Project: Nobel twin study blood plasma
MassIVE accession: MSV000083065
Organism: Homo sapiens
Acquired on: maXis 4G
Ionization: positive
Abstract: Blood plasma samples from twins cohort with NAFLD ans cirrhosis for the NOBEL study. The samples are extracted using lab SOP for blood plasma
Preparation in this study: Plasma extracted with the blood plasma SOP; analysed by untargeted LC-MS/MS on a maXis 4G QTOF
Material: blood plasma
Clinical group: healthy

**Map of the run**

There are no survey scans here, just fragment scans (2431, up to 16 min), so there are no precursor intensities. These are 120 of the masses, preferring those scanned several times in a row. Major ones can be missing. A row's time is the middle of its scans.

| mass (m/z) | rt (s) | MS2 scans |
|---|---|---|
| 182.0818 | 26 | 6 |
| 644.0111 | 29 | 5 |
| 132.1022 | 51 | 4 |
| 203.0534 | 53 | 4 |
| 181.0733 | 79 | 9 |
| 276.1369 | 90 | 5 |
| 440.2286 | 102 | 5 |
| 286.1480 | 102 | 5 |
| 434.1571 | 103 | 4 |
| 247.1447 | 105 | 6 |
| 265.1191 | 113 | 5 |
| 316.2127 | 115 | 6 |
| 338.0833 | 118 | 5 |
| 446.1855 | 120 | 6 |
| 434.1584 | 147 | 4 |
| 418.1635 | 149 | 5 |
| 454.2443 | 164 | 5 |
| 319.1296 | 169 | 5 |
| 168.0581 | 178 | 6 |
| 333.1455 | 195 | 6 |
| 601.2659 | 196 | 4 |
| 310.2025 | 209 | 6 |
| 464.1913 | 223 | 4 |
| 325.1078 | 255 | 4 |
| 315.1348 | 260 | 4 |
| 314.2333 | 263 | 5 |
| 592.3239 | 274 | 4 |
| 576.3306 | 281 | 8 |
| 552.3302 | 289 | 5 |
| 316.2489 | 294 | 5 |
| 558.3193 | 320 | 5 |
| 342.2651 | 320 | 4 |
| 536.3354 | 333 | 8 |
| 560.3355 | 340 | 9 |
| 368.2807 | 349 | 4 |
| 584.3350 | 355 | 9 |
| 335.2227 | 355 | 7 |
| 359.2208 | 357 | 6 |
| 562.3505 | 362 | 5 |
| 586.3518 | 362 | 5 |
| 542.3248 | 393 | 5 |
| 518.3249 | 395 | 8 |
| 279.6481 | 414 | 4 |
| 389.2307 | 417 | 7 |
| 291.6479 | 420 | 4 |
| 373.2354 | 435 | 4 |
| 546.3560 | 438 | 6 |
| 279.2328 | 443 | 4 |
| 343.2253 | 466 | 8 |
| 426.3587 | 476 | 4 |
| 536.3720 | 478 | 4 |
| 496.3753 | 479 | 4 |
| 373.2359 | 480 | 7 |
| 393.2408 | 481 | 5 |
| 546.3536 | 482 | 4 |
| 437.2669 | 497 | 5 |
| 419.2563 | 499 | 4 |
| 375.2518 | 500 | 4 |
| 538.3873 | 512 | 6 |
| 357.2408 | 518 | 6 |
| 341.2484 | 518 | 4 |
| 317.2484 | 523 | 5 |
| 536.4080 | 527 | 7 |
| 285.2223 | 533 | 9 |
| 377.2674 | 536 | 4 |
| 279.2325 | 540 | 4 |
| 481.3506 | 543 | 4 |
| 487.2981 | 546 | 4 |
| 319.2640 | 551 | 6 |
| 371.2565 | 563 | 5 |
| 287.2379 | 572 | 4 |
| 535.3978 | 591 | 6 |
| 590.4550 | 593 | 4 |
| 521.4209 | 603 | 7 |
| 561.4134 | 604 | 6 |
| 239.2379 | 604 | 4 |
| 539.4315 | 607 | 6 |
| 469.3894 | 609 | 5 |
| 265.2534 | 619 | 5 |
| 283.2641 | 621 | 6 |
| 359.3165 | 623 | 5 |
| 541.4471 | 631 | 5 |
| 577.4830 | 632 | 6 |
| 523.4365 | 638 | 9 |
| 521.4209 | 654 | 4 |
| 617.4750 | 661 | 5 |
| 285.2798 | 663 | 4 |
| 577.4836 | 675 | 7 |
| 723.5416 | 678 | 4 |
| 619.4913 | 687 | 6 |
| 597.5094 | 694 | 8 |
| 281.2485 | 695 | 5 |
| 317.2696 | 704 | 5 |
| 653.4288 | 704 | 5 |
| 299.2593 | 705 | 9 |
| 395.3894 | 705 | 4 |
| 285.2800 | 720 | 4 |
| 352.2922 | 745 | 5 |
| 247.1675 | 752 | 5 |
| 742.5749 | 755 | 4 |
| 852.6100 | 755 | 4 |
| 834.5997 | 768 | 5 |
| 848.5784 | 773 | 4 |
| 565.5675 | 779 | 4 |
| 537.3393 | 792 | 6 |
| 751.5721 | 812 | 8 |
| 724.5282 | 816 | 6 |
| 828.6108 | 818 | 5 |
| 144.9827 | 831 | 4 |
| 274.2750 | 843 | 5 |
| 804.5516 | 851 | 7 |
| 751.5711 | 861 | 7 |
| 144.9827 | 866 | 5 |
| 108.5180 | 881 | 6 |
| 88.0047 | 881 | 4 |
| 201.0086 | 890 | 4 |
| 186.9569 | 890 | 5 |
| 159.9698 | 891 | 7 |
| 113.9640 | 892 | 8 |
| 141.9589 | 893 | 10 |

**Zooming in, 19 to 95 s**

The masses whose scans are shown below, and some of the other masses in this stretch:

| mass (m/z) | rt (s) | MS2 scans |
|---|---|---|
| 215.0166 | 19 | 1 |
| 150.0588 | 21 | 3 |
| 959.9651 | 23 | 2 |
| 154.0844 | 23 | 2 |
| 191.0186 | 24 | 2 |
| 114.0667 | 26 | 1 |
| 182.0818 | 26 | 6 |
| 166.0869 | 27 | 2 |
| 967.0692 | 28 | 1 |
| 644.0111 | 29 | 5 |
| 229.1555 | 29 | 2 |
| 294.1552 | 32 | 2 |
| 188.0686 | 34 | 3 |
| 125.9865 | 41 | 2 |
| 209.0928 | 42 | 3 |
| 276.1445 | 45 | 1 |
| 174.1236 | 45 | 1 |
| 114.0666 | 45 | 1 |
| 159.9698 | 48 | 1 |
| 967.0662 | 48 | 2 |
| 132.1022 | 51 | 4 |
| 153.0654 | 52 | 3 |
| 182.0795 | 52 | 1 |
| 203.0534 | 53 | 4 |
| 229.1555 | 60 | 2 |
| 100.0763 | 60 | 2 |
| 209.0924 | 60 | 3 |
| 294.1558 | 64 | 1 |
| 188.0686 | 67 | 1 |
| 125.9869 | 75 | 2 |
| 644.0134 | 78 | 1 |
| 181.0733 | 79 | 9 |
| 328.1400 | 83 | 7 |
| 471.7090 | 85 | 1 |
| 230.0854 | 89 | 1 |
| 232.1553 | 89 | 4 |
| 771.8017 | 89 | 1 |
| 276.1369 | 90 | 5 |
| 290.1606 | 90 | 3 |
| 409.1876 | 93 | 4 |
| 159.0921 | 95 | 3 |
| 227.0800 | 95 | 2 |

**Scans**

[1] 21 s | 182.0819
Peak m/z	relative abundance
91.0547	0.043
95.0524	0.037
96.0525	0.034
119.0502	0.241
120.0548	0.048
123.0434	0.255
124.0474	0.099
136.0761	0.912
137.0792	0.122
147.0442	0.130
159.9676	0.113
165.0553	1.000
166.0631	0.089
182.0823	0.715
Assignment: C9H11NO3, seen as [M+H]+. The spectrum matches Tyrosine, NC(Cc1ccc(O)cc1)C(=O)O (MSI level 2).
Peak assignments: 119.0502: C8H7O+ (CH5NO2 lost) | 123.0434: C7H7O2+ (C2H5NO lost) | 136.0761: C8H10NO+ (CH2O2 lost) | 147.0442: C9H7O2+ (H2O + NH3 lost) | 165.0553: C9H9O3+ (NH3 lost) | 182.0823: C9H12NO3+ (precursor)

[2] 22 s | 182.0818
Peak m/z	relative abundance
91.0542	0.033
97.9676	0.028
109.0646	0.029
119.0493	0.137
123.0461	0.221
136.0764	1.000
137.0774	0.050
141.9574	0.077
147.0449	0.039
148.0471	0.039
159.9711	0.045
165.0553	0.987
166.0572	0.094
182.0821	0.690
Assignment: [M+H]+, C9H11NO3, NC(Cc1ccc(O)cc1)C(=O)O, Tyrosine [level 2]. Belongs to Organic acids and derivatives / Carboxylic acids and derivatives.
Peak assignments: 91.0542: C7H7+ (C2H5NO3 lost) | 119.0493: C8H7O+ (CH5NO2 lost) | 136.0764: C8H10NO+ (CH2O2 lost) | 147.0449: C9H7O2+ (H2O + NH3 lost) | 165.0553: C9H9O3+ (NH3 lost) | 182.0821: C9H12NO3+ (precursor)

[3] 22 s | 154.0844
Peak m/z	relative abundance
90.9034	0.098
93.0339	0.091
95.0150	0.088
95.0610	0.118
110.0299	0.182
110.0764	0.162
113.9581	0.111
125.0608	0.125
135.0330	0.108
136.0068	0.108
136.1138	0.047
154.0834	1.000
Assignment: Tentative composition C6H13NNaO2+. A better scan would help confirm this.

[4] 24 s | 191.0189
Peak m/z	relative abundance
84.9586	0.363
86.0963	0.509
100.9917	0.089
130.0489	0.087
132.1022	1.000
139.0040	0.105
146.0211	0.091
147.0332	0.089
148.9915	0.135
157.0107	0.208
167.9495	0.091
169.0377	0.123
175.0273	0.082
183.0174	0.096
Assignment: Tentative composition C5H4N4NaO3+. Another ion of the same compound would help confirm this. Much of the strong signal is not assigned to this ion.

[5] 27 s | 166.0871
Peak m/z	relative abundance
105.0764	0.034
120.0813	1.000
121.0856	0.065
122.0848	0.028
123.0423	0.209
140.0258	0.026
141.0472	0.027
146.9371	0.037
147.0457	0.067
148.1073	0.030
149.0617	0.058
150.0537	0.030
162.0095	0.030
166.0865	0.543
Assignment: Ion C9H12NO2+, likely [M+H]+ of C9H11NO2; structure open.
Peak assignments: 120.0813: C8H10N+ (CH2O2 lost) | 166.0865: C9H12NO2+ (precursor)
Chance of each structure: Phenylalanine, NC(Cc1ccccc1)C(=O)O as [M+H]+: 26% | Cinnamic acid, O=C(O)C=Cc1ccccc1 as [M+NH4]+: 11% | other: 63%

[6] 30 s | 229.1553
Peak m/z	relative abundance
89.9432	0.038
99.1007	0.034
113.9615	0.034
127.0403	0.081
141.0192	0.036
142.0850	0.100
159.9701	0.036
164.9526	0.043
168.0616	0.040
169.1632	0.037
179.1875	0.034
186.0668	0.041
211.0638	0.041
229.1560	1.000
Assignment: Tentative composition C11H21N2O3+. A better scan would help confirm this.

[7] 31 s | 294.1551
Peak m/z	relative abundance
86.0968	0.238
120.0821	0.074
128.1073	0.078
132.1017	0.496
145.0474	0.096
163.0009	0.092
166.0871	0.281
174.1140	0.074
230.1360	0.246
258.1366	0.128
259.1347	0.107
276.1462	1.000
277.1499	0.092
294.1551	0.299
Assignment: Ion C12H24NO7+, likely [M+H]+ of C12H23NO7; structure open.
Peak assignments: 86.0968: C5H12N+ | 128.1073: C7H14NO+ | 132.1017: C6H14NO2+ | 166.0871: C9H12NO2+ | 276.1462: C12H22NO6+ (H2O lost) | 294.1551: C12H24NO7+ (precursor)

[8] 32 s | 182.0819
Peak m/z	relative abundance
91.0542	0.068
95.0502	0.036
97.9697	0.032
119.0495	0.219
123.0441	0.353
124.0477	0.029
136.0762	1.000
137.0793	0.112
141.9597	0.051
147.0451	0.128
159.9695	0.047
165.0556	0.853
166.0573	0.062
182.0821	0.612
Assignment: Composition C9H12NO3+; not identified further. Class: Carboxylic acids and derivatives.
Peak assignments: 91.0542: C7H7+ (C2H5NO3 lost) | 119.0495: C8H7O+ (CH5NO2 lost) | 123.0441: C7H7O2+ (C2H5NO lost) | 136.0762: C8H10NO+ (CH2O2 lost) | 147.0451: C9H7O2+ (H2O + NH3 lost) | 165.0556: C9H9O3+ (NH3 lost) | 182.0821: C9H12NO3+ (precursor)

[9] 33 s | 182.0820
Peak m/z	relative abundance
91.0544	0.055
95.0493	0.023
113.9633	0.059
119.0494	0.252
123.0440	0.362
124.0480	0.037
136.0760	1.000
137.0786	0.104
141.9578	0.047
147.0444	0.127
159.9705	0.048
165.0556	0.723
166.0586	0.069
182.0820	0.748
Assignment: Level 2: Tyrosine | C9H11NO3 | [M+H]+ | NC(Cc1ccc(O)cc1)C(=O)O.
Peak assignments: 91.0544: C7H7+ (C2H5NO3 lost) | 95.0493: C6H7O+ (C3H5NO2 lost) | 119.0494: C8H7O+ (CH5NO2 lost) | 123.0440: C7H7O2+ (C2H5NO lost) | 136.0760: C8H10NO+ (CH2O2 lost) | 147.0444: C9H7O2+ (H2O + NH3 lost) | 165.0556: C9H9O3+ (NH3 lost) | 182.0820: C9H12NO3+ (precursor)

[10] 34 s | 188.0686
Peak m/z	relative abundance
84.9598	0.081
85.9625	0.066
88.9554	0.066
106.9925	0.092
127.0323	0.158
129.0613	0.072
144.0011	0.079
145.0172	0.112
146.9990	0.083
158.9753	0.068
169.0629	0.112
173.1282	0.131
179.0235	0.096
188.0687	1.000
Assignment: Composition C9H11NNaO2+; not identified further. Another ion of the same compound would help confirm this.

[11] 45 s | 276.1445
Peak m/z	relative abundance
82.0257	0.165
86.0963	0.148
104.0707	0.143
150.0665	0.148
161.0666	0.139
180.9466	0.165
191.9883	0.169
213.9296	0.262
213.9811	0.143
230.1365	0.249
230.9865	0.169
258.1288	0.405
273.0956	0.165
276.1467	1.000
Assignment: Composition C12H22NO6+; not identified further. A better scan would help confirm this. Much of the strong signal is not assigned to this ion.

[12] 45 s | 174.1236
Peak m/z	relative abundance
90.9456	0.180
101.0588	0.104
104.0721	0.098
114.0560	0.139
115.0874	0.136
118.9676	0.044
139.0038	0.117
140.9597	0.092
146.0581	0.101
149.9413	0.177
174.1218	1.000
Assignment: By mass alone: 115.0874 C5H11N2O+, 114.0560 C5H8NO2+. Formula: undetermined. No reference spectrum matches.

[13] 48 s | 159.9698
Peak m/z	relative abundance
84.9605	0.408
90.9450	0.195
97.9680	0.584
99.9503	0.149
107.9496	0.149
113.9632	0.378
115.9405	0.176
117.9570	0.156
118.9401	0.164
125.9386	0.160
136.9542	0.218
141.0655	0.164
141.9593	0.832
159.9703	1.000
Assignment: Reads as inorganic or metal-containing ion.

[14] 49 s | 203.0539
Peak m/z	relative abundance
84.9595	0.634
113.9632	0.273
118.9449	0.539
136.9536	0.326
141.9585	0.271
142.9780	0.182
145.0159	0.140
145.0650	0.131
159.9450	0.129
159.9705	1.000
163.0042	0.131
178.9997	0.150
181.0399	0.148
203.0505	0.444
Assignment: Formula: undetermined. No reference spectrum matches.

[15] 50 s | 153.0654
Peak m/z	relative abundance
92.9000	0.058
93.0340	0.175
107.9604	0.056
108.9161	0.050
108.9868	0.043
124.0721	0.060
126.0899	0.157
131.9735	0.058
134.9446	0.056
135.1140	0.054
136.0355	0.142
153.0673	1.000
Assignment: Composition C7H9N2O2+; not identified further. A better scan would help confirm this.

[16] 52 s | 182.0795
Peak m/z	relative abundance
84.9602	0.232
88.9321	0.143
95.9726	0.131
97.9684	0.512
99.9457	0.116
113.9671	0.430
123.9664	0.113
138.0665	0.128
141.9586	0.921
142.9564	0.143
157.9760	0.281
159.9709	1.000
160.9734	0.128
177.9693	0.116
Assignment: Reads as inorganic or metal-containing ion.

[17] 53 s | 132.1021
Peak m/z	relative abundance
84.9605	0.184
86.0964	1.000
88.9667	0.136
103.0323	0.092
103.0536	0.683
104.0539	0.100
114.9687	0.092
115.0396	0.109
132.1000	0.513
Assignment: Mass differences fit CH2O2 to 86.0964. By mass alone: 86.0964 C5H12N+. Often a marker: 86.0964 (leucine or isoleucine immonium); isomers are possible. Formula: undetermined. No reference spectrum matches.

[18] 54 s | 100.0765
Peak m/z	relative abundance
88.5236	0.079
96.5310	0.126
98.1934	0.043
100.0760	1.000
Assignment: Tentative composition C5H10NO+. A better scan would help confirm this.

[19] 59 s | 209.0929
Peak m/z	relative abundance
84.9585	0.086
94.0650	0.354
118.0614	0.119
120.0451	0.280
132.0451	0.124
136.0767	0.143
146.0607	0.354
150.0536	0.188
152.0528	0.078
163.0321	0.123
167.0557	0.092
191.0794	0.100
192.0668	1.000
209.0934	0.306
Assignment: Kynurenine, Nc1ccccc1C(=O)CC(N)C(=O)O; C10H12N2O3, [M+H]+. No standard was run.
Peak assignments: 94.0650: C6H8N+ | 120.0451: C7H6NO+ (C3H7NO2 lost) | 132.0451: C8H6NO+ (C2H7NO2 lost) | 136.0767: C8H10NO+ (C2H3NO2 lost) | 146.0607: C9H8NO+ (CH5NO2 lost) | 192.0668: C10H10NO3+ (NH3 lost) | 209.0934: C10H13N2O3+ (precursor)
Chance of each structure for C10H12N2O3 [M+H]+: Kynurenine, Nc1ccccc1C(=O)CC(N)C(=O)O: 92% | other: 8%

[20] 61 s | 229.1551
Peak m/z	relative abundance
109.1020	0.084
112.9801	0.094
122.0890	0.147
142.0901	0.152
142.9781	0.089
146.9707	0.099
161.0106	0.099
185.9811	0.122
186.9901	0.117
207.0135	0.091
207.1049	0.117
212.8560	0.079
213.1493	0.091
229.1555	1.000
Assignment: Composition C11H21N2O3+; not identified further. A better scan would help confirm this.

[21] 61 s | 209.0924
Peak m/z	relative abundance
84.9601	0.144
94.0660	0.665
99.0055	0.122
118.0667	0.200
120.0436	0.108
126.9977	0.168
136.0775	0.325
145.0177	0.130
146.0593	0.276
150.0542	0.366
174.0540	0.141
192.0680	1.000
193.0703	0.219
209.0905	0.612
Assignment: By mass alone: 94.0660 C6H8N+. Formula: undetermined. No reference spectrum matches.

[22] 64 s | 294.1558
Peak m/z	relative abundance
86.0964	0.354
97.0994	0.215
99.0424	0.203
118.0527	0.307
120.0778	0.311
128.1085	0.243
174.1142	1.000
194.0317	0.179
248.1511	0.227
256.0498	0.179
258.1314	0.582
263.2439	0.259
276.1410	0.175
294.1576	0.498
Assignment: Composition C12H24NO7+; not identified further. A better scan would help confirm this. Much of the strong signal is not assigned to this ion.

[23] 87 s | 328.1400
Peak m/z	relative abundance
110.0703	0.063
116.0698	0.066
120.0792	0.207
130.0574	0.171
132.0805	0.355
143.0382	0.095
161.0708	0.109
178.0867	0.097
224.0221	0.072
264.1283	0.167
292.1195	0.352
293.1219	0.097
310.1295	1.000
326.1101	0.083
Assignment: Composition C15H22NO7+; not identified further.
Peak assignments: 132.0805: C9H10N+ | 178.0867: C10H12NO2+ | 292.1195: C15H18NO5+ (2 H2O lost) | 310.1295: C15H20NO6+ (H2O lost)

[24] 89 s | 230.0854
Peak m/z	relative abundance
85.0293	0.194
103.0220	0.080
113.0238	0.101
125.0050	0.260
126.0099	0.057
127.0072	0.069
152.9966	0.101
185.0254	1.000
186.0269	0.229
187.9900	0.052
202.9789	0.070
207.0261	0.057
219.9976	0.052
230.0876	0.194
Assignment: Tentative composition C10H16NO3S+. The call may need more than this one scan.

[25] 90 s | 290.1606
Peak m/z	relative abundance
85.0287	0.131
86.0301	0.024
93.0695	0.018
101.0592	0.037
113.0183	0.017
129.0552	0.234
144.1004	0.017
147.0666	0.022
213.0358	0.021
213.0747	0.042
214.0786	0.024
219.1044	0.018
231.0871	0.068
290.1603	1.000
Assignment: Composition C13H24NO6+; not identified further. Class: Fatty Acyls.
Peak assignments: 85.0287: C4H5O2+ | 93.0695: C7H9+ | 101.0592: C5H9O2+ | 129.0552: C6H9O3+ | 231.0871: C10H15O6+ (C3H9N lost) | 290.1603: C13H24NO6+ (precursor)

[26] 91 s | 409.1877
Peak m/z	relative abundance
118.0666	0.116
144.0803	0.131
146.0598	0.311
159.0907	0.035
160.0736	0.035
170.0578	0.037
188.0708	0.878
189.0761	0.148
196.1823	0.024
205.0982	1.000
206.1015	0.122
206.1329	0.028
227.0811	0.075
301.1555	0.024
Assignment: Composition C22H25N4O4+; not identified further. Class: Indoles and derivatives.
Peak assignments: 144.0803: C10H10N+ | 146.0598: C9H8NO+ | 188.0708: C11H10NO2+ | 205.0982: C11H13N2O2+ | 227.0811: C13H11N2O2+

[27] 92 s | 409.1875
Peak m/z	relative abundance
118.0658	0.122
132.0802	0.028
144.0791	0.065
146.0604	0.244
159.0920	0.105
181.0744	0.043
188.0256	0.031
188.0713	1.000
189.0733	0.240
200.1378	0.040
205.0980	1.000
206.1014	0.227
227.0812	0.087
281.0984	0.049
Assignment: Composition C22H25N4O4+; not identified further. Class: Indoles and derivatives.
Peak assignments: 118.0658: C8H8N+ | 146.0604: C9H8NO+ | 159.0920: C10H11N2+ | 188.0713: C11H10NO2+ | 205.0980: C11H13N2O2+ | 227.0812: C13H11N2O2+

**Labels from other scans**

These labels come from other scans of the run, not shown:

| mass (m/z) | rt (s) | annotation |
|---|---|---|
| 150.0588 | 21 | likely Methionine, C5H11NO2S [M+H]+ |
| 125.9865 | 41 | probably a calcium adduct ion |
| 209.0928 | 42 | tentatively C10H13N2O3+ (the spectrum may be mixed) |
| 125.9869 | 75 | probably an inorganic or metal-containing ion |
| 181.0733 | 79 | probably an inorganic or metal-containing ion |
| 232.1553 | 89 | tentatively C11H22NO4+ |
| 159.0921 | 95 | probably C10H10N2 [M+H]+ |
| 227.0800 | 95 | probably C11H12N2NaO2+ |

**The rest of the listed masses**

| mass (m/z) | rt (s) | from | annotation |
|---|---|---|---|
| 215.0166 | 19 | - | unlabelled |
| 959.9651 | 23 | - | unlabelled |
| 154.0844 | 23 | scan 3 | tentatively C6H13NNaO2+ |
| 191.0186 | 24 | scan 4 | tentatively C5H4N4NaO3+ (the spectrum may be mixed) |
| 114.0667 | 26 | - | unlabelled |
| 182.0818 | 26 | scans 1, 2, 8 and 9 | putatively Tyrosine, C9H11NO3 [M+H]+ |
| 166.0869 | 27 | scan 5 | probably C9H11NO2 [M+H]+ |
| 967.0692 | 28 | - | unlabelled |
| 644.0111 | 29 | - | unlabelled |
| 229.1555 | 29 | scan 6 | tentatively C11H21N2O3+ |
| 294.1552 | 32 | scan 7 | probably C12H23NO7 [M+H]+ |
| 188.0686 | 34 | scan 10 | probably C9H11NNaO2+ |
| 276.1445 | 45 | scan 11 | probably C12H22NO6+ (the spectrum may be mixed) |
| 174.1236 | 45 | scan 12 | unlabelled |
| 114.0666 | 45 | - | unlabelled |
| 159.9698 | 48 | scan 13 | probably an inorganic or metal-containing ion |
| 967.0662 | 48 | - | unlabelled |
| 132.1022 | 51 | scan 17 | unlabelled |
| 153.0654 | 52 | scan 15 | probably C7H9N2O2+ |
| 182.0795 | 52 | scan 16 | probably an inorganic or metal-containing ion |
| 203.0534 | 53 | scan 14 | unlabelled |
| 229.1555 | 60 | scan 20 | probably C11H21N2O3+ |
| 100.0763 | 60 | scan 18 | tentatively C5H10NO+ |
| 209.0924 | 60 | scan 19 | Kynurenine, C10H12N2O3 [M+H]+ |
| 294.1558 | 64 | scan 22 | probably C12H24NO7+ (the spectrum may be mixed) |
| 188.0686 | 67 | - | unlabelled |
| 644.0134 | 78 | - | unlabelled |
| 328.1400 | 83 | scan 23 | C15H22NO7+ |
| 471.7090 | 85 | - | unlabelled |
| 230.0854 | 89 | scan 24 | tentatively C10H16NO3S+ |
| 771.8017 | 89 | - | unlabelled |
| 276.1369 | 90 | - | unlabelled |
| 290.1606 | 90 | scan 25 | C13H24NO6+ |
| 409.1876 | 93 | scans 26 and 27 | C22H25N4O4+ |